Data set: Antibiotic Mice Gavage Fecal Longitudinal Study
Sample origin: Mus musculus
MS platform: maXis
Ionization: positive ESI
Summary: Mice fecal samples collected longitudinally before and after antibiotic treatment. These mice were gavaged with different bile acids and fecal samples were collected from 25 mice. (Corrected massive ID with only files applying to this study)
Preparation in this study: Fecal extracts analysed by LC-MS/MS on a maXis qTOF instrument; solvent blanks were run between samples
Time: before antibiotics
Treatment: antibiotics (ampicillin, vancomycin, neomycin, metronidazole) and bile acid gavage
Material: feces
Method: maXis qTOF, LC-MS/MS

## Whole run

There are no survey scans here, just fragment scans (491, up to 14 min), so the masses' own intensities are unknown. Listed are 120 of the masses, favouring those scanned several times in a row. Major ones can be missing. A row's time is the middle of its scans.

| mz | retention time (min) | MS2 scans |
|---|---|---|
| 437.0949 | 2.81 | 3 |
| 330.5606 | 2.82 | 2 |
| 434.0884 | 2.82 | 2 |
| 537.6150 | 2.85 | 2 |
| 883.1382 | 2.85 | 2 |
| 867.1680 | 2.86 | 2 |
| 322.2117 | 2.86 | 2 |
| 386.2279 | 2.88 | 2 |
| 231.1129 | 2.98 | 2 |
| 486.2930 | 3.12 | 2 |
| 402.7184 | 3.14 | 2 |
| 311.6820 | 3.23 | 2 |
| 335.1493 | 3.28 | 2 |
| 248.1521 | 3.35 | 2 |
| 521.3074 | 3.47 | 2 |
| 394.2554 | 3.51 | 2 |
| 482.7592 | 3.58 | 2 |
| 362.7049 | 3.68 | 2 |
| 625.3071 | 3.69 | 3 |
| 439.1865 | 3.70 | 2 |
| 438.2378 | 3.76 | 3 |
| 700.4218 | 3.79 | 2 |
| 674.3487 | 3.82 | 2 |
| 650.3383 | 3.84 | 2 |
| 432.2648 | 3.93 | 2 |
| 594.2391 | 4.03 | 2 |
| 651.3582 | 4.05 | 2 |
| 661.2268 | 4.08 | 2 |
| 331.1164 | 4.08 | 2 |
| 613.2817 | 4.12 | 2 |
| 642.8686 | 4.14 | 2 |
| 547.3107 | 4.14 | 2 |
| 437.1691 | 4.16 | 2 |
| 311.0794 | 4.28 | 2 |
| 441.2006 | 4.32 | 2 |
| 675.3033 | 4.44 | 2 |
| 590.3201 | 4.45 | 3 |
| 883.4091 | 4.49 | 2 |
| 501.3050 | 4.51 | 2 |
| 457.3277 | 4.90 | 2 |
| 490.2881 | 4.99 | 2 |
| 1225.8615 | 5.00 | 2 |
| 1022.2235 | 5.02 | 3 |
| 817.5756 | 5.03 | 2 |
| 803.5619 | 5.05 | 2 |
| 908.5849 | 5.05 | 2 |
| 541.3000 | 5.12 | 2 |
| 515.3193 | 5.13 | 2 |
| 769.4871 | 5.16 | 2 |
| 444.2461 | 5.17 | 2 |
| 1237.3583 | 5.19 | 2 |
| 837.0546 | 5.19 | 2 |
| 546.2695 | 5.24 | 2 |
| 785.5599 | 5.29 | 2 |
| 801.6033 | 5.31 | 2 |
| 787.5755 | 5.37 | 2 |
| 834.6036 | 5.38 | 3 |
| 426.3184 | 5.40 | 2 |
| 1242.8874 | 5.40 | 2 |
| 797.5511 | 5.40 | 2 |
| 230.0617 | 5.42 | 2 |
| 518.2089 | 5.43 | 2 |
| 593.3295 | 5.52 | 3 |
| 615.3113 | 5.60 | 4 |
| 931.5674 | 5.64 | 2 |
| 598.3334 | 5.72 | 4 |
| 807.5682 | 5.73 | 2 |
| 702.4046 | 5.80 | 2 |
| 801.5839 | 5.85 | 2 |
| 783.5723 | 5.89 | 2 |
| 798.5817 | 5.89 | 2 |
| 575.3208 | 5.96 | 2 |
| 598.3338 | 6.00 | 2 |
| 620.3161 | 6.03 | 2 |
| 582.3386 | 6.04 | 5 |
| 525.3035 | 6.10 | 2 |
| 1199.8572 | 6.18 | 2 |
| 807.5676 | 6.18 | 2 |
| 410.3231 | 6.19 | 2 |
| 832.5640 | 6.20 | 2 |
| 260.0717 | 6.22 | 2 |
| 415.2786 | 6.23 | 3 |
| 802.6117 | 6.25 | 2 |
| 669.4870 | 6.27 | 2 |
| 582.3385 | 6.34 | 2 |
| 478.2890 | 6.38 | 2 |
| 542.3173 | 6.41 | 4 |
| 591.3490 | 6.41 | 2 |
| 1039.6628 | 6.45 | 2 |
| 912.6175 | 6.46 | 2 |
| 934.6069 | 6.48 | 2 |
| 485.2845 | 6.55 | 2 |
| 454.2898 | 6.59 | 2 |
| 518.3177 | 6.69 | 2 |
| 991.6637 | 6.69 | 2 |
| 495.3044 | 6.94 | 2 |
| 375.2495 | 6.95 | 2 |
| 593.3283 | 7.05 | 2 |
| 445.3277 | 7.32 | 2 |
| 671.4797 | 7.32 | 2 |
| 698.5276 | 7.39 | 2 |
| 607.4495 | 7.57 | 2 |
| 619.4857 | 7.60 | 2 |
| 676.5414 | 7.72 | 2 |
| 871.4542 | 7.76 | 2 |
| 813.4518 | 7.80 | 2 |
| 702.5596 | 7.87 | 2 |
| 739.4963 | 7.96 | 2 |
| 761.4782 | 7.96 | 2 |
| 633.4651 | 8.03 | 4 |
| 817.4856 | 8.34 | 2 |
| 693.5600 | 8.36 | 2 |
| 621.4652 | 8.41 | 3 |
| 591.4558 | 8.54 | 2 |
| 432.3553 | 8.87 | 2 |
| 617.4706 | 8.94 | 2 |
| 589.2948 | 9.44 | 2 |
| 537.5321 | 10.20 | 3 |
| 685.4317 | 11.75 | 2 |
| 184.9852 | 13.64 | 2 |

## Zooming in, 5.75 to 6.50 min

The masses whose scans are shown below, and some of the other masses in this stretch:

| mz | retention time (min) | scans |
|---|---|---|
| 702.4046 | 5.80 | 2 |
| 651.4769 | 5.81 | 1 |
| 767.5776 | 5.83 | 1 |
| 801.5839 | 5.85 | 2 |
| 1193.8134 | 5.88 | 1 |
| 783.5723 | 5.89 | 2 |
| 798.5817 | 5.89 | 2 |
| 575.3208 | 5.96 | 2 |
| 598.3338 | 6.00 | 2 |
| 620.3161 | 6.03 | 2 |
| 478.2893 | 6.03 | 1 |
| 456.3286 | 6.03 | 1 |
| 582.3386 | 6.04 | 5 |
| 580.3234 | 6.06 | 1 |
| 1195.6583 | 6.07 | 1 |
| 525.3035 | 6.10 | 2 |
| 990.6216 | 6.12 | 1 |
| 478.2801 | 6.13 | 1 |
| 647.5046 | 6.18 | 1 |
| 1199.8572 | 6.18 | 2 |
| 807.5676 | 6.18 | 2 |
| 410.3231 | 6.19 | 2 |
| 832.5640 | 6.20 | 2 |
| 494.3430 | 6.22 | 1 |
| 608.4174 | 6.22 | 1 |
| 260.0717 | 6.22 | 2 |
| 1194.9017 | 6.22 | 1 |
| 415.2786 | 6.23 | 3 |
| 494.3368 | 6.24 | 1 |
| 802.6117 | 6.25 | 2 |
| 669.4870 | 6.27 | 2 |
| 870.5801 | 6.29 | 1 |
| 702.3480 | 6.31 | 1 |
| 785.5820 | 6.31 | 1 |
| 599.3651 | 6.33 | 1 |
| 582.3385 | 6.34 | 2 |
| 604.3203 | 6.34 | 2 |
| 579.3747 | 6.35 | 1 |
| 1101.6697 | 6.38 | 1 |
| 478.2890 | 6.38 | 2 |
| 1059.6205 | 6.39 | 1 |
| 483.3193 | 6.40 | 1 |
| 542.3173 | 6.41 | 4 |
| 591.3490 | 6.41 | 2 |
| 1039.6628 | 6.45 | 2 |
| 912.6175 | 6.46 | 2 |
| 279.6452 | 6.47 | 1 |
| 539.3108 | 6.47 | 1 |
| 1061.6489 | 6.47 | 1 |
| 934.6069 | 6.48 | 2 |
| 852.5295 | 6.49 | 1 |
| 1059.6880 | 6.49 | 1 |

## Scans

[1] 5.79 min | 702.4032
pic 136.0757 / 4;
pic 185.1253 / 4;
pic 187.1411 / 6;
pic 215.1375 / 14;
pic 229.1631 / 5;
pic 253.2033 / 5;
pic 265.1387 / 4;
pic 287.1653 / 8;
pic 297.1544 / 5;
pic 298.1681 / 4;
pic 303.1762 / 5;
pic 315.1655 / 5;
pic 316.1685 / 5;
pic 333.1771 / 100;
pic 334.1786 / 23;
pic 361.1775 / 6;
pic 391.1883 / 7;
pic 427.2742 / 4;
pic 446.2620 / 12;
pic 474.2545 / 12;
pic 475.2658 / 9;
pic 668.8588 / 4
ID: No annotation.

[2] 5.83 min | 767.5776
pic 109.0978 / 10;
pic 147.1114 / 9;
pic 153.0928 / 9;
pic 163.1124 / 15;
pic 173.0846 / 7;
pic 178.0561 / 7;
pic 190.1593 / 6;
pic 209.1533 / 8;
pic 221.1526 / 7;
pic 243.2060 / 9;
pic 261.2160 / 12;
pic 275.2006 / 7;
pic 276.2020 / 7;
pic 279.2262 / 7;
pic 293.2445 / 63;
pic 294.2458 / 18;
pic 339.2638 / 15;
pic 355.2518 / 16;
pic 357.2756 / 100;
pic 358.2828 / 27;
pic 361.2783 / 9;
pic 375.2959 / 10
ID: [M+H]+ of C48H78O7; a weak lead is CC(CCC(=O)OC1CC2CC(O)CCC2(C)C2CCC3(C)C(C(C)CCC(=O)O)CCC3C12)C1CCC2C3C(O)CC4CC(O)CCC4(C)C3CCC12C or something close to it.
Peak assignments: 358.2828 C24H38O2+•; 357.2756 C24H37O2+; 293.2445 C19H33O2+; 275.2006 C18H27O2+; 221.1526 C14H21O2+; 209.1533 C13H21O2+

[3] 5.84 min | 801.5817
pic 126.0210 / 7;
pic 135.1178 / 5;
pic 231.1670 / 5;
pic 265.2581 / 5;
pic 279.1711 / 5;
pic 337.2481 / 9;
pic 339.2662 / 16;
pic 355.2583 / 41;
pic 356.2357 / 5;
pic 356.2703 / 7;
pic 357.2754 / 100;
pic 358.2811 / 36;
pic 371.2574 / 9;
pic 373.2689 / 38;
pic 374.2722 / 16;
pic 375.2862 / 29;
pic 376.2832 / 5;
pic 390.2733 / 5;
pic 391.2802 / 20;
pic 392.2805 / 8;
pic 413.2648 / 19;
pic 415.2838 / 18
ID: Best ion formula, uncertain: C48H81O9+.
Peak assignments: 415.2838 C26H39O4+; 413.2648 C26H37O4+; 391.2802 C24H39O4+; 375.2862 C24H39O3+; 371.2574 C24H35O3+; 357.2754 C24H37O2+; 339.2662 C24H35O+

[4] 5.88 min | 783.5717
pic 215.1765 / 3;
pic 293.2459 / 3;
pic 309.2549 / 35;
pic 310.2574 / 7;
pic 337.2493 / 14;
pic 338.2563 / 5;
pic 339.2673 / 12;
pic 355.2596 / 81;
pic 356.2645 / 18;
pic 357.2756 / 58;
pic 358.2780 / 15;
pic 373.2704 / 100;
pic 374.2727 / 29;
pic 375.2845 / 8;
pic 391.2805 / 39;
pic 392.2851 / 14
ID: Best ion formula, uncertain: C48H77O8+. The selected precursor is its M+2 isotope peak.

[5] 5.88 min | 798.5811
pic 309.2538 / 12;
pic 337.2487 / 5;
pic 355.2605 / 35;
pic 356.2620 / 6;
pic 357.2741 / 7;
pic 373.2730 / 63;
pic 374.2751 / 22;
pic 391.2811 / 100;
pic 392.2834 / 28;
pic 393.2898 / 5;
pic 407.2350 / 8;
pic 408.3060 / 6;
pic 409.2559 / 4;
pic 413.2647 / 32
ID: Best ion formula, uncertain: C48H80NO8+. Another ion of the same compound would help confirm this.
Peak assignments: 413.2647 C26H37O4+; 407.2350 C30H31O+; 391.2811 C24H39O4+; 373.2730 C24H37O3+; 355.2605 C24H35O2+

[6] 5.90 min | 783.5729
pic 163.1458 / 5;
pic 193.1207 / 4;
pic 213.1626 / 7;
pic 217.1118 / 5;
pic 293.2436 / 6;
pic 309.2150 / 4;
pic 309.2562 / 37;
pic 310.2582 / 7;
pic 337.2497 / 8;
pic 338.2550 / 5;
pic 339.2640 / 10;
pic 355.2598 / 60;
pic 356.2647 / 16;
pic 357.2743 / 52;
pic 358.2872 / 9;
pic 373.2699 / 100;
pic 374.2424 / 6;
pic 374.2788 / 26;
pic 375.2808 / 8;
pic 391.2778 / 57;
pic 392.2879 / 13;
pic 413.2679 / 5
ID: Best ion formula, uncertain: C48H79O8+. This spectrum alone may not be enough to confirm it.
Chance of each structure for C48H78O8 [M+H]+: CC(CCC(=O)O)C1CCC2C3C(O)CC4CC(OC(=O)CCC(C)C5CCC6C7C(O)CC8CC(O)CCC8(C)C7CC(O)C56C)CCC4(C)C3CCC12C (0.20); CC(CCC(=O)OC1CCC2(C)C(C1)CC(O)C1C2CC(O)C2(C)C(C(C)CCC(=O)O)CCC12)C1CCC2C3CCC4CC(O)CCC4(C)C3CC(O)C12C (0.05); CC(CCC(=O)OC1CCC2(C)C(C1)CC(O)C1C2CC(O)C2(C)C(C(C)CCC(=O)O)CCC12)C1CCC2C3C(O)CC4CC(O)CCC4(C)C3CCC12C (0.04); not listed (0.71)
Peak assignments: 413.2679 C26H37O4+; 392.2879 C24H40O4+•; 374.2788 C24H38O3+•; 373.2699 C24H37O3+; 355.2598 C24H35O2+; 337.2497 C24H33O+; 309.2562 C23H33+; 213.1626 C16H21+; 193.1207 C12H17O2+

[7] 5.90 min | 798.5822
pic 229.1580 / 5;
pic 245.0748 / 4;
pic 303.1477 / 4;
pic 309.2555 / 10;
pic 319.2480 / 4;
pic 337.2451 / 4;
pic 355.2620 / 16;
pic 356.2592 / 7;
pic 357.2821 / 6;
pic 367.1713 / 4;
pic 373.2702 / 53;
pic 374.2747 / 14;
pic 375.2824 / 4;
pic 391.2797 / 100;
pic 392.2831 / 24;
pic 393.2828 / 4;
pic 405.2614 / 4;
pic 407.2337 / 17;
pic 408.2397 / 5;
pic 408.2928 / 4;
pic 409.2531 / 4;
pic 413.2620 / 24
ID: Best ion formula, uncertain: C48H80NO8+. Another ion of the same compound would help confirm this. Some main peaks are unassigned, so the spectrum may be mixed.

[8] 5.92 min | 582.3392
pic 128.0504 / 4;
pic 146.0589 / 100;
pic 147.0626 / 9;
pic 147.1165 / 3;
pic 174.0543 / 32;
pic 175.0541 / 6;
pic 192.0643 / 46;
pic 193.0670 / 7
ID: The ion is C34H48NO7+. Class: Steroids and steroid derivatives. This scan alone may not settle the call.
Peak assignments: 192.0643 C10H10NO3+; 174.0543 C10H8NO2+; 146.0589 C9H8NO+

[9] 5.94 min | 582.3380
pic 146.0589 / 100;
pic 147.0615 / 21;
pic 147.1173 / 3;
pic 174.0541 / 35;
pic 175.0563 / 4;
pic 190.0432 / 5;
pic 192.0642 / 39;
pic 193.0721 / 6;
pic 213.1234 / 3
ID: Best ion formula, uncertain: C34H48NO7+.
Peak assignments: 192.0642 C10H10NO3+; 174.0541 C10H8NO2+; 146.0589 C9H8NO+

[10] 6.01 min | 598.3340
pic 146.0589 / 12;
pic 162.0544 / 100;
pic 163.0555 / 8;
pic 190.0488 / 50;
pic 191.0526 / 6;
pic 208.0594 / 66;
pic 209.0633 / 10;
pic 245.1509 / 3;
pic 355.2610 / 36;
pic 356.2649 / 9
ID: Tentative formulas, best first: C32H49NNaO8+, score 0.11.

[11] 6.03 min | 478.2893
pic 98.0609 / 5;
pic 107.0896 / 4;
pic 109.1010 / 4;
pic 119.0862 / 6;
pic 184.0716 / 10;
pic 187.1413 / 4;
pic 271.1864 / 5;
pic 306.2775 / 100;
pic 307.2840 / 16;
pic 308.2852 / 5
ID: [M+H]+ of C23H44NO7P; a weak lead is GP-NAE 18:2, CCCCCC=CCC=CCCCCCCCC(=O)NCCOP(=O)(O)OCC(O)CO or something close to it.
Peak assignments: 306.2775 C20H36NO+; 184.0716 C5H15NO4P+

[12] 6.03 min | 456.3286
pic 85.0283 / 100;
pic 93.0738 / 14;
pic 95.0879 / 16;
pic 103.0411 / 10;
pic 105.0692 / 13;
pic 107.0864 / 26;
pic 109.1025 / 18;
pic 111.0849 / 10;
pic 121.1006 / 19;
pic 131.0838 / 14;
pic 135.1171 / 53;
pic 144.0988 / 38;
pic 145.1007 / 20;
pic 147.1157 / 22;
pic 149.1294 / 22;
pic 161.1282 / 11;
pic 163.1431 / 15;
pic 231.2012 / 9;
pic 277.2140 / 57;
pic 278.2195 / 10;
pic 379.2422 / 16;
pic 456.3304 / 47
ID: A weak lead: CAR 18:2;O2, C25H45NO6, [M+H]+. This scan alone may not settle the call.
Peak assignments: 456.3304 C25H46NO6+ precursor; 277.2140 C18H29O2+; 147.1157 C11H15+; 145.1007 C11H13+; 135.1171 C10H15+; 121.1006 C9H13+; 105.0692 C8H9+; 103.0411 C7H5N+•; 85.0283 C4H5O2+

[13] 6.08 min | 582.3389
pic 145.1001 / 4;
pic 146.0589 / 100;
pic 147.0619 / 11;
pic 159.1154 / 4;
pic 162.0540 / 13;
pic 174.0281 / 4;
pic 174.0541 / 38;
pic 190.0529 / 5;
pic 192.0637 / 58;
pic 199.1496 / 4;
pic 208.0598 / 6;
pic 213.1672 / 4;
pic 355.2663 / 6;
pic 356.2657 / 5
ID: Best ion formula, uncertain: C34H48NO7+. This scan alone may not settle the call.
Peak assignments: 208.0598 C10H10NO4+; 192.0637 C10H10NO3+; 174.0541 C10H8NO2+; 162.0540 C9H8NO2+; 159.1154 C12H15+; 146.0589 C9H8NO+

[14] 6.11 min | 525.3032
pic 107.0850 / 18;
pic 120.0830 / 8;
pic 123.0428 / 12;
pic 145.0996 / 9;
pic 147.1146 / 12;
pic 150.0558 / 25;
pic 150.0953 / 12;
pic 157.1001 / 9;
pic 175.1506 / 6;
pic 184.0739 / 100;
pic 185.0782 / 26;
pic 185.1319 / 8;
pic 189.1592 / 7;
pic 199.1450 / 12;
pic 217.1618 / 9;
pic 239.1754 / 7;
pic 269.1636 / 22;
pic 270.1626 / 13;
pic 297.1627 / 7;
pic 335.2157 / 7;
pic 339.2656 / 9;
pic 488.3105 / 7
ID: Low-mass fragments fit 157.1001 C12H13+, 107.0850 C8H11+.

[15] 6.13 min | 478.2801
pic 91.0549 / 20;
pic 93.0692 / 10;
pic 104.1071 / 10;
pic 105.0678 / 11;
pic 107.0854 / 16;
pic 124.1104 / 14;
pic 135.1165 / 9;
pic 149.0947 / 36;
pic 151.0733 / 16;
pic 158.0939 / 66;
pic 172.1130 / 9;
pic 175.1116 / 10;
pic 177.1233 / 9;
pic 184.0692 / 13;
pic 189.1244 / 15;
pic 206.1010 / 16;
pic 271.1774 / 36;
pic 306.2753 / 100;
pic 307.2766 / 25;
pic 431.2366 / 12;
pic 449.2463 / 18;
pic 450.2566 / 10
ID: Low-mass fragments fit 135.1165 C10H15+, 107.0854 C8H11+, 104.1071 C5H14NO+, 93.0692 C7H9+.

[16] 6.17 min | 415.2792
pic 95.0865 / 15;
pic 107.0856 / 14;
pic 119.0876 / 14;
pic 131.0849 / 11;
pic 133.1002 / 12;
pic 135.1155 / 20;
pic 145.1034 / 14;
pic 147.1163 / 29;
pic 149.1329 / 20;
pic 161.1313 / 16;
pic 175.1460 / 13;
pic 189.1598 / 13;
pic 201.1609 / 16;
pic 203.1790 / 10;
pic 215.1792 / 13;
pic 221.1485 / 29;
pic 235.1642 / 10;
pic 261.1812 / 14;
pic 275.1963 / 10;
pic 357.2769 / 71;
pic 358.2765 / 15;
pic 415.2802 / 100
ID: Ion C24H40NaO4+, likely [M+Na]+ of C24H40O4; structure open.
Chance of each structure for C24H40O4 [M+Na]+: Deoxycholic acid, CC(CCC(=O)O)C1CCC2C3CCC4CC(O)CCC4(C)C3CC(O)C12C (0.19); CC(CCC(=O)O)C1CCC2C3CCC4CC(O)CCC4(C)C3C(O)CC12C (0.12); 1beta,3alpha-Dihydroxy-5beta-cholan-24-oic Acid, CC(CCC(=O)O)C1CCC2C3CCC4CC(O)CC(O)C4(C)C3CCC12C (0.06); Isodeoxycholic acid, CC(CCC(=O)O)C1CCC2C3C(O)CC4CCCCC4(C)C3CC(O)C12C (0.06); CC(CCC(=O)O)C1CCC2C3CCC4(O)CC(O)CCC4(C)C3CCC12C (0.05); not listed (0.52)
Peak assignments: 415.2802 C24H40NaO4+ precursor; 275.1963 C16H28NaO2+; 261.1812 C15H26NaO2+; 235.1642 C13H24NaO2+; 215.1792 C16H23+; 203.1790 C15H23+; 161.1313 C12H17+; 147.1163 C11H15+; 135.1155 C10H15+; 133.1002 C10H13+; 131.0849 C10H11+; 107.0856 C8H11+

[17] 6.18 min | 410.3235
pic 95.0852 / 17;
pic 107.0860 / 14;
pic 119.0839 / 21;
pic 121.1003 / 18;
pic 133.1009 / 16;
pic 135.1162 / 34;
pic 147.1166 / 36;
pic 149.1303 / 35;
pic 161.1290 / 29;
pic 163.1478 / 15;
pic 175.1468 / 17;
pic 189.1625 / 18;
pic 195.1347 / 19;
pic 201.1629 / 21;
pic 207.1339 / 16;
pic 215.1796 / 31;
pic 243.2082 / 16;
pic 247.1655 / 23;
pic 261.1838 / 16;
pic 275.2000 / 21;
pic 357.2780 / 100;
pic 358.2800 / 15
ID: Comes out with scan 16, and together they fit one molecule, C24H40O4, as [M+Na]+ there and [M+NH4]+ here. Likely Deoxycholic acid, CC(CCC(=O)O)C1CCC2C3CCC4CC(O)CCC4(C)C3CC(O)C12C or a close isomer (C24H40O4, [M+NH4]+).
Chance of each structure for C24H40O4 [M+NH4]+: Deoxycholic acid, CC(CCC(=O)O)C1CCC2C3CCC4CC(O)CCC4(C)C3CC(O)C12C (0.40); Hyodeoxycholic acid, CC(CCC(=O)O)C1CCC2C3CC(O)C4CC(O)CCC4(C)C3CCC12C (0.08); ChenoDeoxyCholic acid, CC(CCC(=O)O)C1CCC2C3C(O)CC4CC(O)CCC4(C)C3CCC12C (0.08); CC(CCC(=O)O)C1CCC2C3CCC4CC(O)CCC4(C)C3C(O)CC12C (0.04); 11beta,12beta-Dihydroxy-5beta-cholan-24-oic Acid, CC(CCC(=O)O)C1CCC2C3CCC4CCCCC4(C)C3C(O)C(O)C12C (0.04); not listed (0.36)
Peak assignments: 357.2780 C24H37O2+ (2 H2O + NH3 lost); 215.1796 C16H23+; 201.1629 C15H21+; 189.1625 C14H21+; 175.1468 C13H19+; 163.1478 C12H19+; 147.1166 C11H15+; 135.1162 C10H15+; 133.1009 C10H13+; 121.1003 C9H13+; 107.0860 C8H11+; 95.0852 C7H11+

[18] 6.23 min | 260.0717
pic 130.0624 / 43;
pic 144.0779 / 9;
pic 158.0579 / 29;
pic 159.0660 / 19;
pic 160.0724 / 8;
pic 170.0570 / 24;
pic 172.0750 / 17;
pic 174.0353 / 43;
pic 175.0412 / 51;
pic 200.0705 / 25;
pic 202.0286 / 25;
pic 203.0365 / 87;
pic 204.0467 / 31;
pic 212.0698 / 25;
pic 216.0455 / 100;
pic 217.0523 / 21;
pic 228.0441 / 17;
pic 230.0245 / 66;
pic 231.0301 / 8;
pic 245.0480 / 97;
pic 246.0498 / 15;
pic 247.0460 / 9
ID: Ion C14H14NO2S+, likely [M+H]+ of C14H13NO2S; structure open.
Peak assignments: 245.0480 C13H11NO2S+•; 230.0245 C12H8NO2S+ (C2H6 lost); 216.0455 C12H10NOS+ (C2H4O lost); 212.0698 C13H10NO2+ (CH4S lost); 204.0467 C11H10NOS+ (C3H4O lost); 200.0705 C12H10NO2+ (C2H4S lost); 174.0353 C10H8NS+ (C4H6O2 lost); 172.0750 C11H10NO+ (C3H4OS lost)

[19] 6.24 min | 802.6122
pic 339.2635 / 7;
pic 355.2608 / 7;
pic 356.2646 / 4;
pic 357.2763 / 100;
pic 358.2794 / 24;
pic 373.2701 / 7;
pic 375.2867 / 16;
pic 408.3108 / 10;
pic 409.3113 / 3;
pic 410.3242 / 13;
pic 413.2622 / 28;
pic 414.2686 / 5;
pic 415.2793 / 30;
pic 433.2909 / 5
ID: Comes out with scan 17, and the two masses fit one molecule, C24H40O4, as [M+NH4]+ there and [2M+NH4]+ here. Likely Deoxycholic acid, CC(CCC(=O)O)C1CCC2C3CCC4CC(O)CCC4(C)C3CC(O)C12C or a close isomer (C24H40O4, [2M+NH4]+). Another ion of the same compound would help confirm this.
Peak assignments: 433.2909 C26H41O5+; 410.3242 C24H44NO4+; 408.3108 C24H42NO4+; 375.2867 C24H39O3+; 373.2701 C24H37O3+; 357.2763 C24H37O2+; 355.2608 C24H35O2+

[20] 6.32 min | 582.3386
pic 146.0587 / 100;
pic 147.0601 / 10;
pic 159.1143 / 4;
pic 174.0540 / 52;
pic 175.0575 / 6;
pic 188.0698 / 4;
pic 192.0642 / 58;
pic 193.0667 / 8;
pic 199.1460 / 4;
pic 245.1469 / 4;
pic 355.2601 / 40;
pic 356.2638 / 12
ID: Ion C34H48NO7+, likely [M+H]+ of C34H47NO7; structure open. Class: Steroids and steroid derivatives. This scan alone may not settle the call.
Chance of each structure for C34H47NO7 [M+H]+: CC(CCC(=O)O)C1CCC2C3C(O)CC4CC(OC(=O)CC5C(=O)Nc6ccccc65)CCC4(C)C3CC(O)C12C (in silico) (0.13); not listed (0.87)
Peak assignments: 355.2601 C24H35O2+; 199.1460 C15H19+; 192.0642 C10H10NO3+; 188.0698 C11H10NO2+; 174.0540 C10H8NO2+; 146.0587 C9H8NO+

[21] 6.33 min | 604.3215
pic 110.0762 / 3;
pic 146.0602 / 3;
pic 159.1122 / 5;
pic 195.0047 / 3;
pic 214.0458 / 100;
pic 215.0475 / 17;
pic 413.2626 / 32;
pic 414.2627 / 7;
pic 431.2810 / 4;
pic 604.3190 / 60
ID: Appears at about the same time as scan 20, and the two masses fit one molecule, C34H47NO7, as [M+H]+ there and [M+Na]+ here. So this ion is probably C34H47NNaO7+.
Chance of each structure for C34H47NO7 [M+Na]+: CC(CCC(=O)O)C1CCC2C3C(O)CC4CC(OC(=O)CC5C(=O)Nc6ccccc65)CCC4(C)C3CC(O)C12C (in silico) (0.23); not listed (0.77)
Peak assignments: 604.3190 C34H47NNaO7+ precursor; 414.2627 C25H36NO4+; 413.2626 C24H38NaO4+; 214.0458 C10H9NNaO3+

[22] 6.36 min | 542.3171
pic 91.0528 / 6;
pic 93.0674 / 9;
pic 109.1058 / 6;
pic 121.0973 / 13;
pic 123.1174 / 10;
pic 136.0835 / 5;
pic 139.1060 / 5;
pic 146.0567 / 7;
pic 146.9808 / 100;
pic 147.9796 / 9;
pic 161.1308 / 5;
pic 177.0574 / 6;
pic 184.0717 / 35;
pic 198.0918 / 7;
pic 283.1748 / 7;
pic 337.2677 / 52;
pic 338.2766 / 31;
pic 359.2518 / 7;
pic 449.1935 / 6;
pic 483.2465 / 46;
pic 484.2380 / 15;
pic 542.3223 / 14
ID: Best ion formula, uncertain: C26H50NNaO7P+.
Peak assignments: 542.3223 C26H50NNaO7P+ precursor; 484.2380 C22H40NNaO7P+ (C4H10 lost); 483.2465 C23H41NaO7P+ (C3H9N lost); 359.2518 C21H36NaO3+; 337.2677 C19H38NaO3+; 161.1308 C12H17+; 147.9796 C3H3NO4P+; 146.9808 C2H5NaO4P+; 146.0567 C7H9NNaO+; 91.0528 C7H7+

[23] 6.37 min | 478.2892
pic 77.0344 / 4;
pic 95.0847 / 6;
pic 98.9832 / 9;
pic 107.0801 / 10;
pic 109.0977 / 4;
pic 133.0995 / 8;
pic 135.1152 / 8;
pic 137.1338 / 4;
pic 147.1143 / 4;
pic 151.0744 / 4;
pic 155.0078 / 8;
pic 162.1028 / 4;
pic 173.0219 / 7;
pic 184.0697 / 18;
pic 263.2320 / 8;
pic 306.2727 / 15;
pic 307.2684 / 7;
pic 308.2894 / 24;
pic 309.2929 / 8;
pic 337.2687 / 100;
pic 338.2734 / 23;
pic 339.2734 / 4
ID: Best ion formula, uncertain: C23H45NO7P+.

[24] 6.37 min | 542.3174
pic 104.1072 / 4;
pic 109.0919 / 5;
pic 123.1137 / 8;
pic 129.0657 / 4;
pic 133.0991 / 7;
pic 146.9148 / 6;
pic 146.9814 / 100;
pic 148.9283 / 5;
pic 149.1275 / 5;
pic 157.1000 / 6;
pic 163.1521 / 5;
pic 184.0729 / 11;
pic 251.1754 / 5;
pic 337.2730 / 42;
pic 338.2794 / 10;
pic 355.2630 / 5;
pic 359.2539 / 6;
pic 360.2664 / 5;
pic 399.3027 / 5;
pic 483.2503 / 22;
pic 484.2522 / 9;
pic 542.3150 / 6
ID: Best ion formula, uncertain: C26H50NNaO7P+.
Peak assignments: 542.3150 C26H50NNaO7P+ precursor; 399.3027 C23H44O3P+; 359.2539 C21H36NaO3+; 355.2630 C24H35O2+; 337.2730 C21H37O3+; 157.1000 C12H13+; 146.9814 C2H5NaO4P+; 104.1072 C5H14NO+

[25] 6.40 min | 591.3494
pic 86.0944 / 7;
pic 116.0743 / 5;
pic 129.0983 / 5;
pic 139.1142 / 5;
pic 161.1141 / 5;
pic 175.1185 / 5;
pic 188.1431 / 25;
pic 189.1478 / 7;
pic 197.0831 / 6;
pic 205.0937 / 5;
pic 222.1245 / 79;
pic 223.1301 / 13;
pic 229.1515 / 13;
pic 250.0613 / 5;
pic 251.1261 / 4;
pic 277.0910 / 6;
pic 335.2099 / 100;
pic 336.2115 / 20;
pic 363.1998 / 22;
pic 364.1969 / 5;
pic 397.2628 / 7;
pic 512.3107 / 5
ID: Best ion formula, uncertain: C34H47N4O5+.
Peak assignments: 397.2628 C28H33N2+; 363.1998 C18H27N4O4+; 335.2099 C22H27N2O+; 277.0910 C12H13N4O4+; 251.1261 C14H19O4+; 222.1245 C13H18O3+•; 188.1431 C13H18N+; 175.1185 C6H15N4O2+

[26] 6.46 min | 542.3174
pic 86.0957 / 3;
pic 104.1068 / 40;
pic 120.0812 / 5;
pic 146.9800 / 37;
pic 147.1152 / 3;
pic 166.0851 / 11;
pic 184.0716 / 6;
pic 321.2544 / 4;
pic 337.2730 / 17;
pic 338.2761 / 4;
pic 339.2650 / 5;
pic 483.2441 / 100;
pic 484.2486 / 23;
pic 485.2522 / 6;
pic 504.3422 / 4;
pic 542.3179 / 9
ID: Ion C26H50NNaO7P+, likely [M+Na]+ of C26H50NO7P; structure open.
Peak assignments: 542.3179 C26H50NNaO7P+ precursor; 483.2441 C23H41NaO7P+ (C3H9N lost); 337.2730 C21H37O3+; 166.0851 C9H12NO2+; 120.0812 C8H10N+; 104.1068 C5H14NO+

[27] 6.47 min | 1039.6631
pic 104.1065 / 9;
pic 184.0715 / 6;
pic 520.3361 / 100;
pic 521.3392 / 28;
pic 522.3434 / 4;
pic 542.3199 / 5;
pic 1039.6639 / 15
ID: Elutes with scan 26, and the two masses fit one molecule, C26H50NO7P, as [M+Na]+ there and [2M+H]+ here. The ion is then C52H101N2O14P2+.

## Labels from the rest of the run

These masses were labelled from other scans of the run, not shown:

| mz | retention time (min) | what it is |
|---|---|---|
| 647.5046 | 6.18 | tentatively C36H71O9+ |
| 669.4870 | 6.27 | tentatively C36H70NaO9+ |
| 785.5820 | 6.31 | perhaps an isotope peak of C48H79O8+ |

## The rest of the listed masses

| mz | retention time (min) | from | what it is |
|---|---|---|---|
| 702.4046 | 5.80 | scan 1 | unassigned |
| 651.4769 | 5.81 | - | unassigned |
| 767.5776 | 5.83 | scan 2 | tentatively CC(CCC(=O)OC1CC2CC(O)CCC2(C)C2CCC3(C)C(C(C)CCC(=O)O)CCC3C12)C1CCC2C3C(O)CC4CC(O)CCC4(C)C3CCC12C or an isomer, C48H78O7 [M+H]+ |
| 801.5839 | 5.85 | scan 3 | tentatively C48H81O9+ |
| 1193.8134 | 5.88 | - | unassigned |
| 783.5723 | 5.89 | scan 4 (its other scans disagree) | perhaps an isotope peak of C48H77O8+ |
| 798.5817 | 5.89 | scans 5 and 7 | tentatively C48H80NO8+ |
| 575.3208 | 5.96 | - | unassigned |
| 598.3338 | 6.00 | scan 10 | unassigned |
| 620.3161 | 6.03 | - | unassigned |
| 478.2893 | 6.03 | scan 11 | tentatively GP-NAE 18:2 or an isomer, C23H44NO7P [M+H]+ |
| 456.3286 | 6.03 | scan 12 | tentatively CAR 18:2;O2, C25H45NO6 [M+H]+ |
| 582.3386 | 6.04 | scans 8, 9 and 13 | probably C34H48NO7+ |
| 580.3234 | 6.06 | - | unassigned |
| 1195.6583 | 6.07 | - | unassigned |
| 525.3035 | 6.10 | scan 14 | unassigned |
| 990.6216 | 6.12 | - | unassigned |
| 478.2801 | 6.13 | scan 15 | unassigned |
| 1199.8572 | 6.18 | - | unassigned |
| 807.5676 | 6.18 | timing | probably [2M+Na]+ of the molecule that gives 410.3231 (likely Deoxycholic acid or an isomer) |
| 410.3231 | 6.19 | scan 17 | likely Deoxycholic acid or an isomer, C24H40O4 [M+NH4]+ |
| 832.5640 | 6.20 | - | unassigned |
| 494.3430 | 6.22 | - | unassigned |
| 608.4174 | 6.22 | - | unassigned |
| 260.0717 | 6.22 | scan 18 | probably C14H13NO2S [M+H]+ |
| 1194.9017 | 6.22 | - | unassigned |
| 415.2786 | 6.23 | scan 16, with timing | probably [M+Na]+ of the molecule that gives 410.3231 (likely Deoxycholic acid or an isomer) |
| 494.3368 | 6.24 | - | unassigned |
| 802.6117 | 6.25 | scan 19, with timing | probably [2M+NH4]+ of the molecule that gives 410.3231 (likely Deoxycholic acid or an isomer) |
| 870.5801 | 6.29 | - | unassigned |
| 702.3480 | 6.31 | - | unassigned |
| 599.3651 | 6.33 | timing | probably [M+NH4]+ of the molecule that gives 582.3385 (C34H47NO7) |
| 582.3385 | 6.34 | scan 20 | probably C34H47NO7 [M+H]+ |
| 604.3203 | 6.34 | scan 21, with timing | probably [M+Na]+ of the molecule that gives 582.3385 (C34H47NO7) |
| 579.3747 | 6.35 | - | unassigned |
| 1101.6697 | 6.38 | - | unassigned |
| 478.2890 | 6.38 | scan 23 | tentatively C23H45NO7P+ |
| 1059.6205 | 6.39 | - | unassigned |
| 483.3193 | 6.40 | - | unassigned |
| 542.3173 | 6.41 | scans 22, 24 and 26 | probably C26H50NO7P [M+Na]+ |
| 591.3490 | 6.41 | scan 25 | tentatively C34H47N4O5+ |
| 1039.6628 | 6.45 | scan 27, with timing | probably [2M+H]+ of the molecule that gives 542.3173 (C26H50NO7P) |
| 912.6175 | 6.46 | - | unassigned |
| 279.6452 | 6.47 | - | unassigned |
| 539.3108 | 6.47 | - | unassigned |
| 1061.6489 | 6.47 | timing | probably [2M+Na]+ of the molecule that gives 542.3173 (C26H50NO7P) |
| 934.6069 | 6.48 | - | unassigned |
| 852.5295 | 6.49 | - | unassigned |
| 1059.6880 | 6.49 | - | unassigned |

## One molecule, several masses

- At 6.19 min, 4 masses probably come from one molecule, likely Deoxycholic acid or an isomer (C24H40O4): 410.3231 [M+NH4]+, 415.2786 [M+Na]+, 807.5676 [2M+Na]+ and 802.6117 [2M+NH4]+.
- At 6.34 min, 3 masses probably come from one molecule, C34H47NO7: 582.3385 [M+H]+, 604.3203 [M+Na]+ and 599.3651 [M+NH4]+.
- At 6.41 min, 3 masses probably come from one molecule, C26H50NO7P: 542.3173 [M+Na]+, 1039.6628 [2M+H]+ and 1061.6489 [2M+Na]+.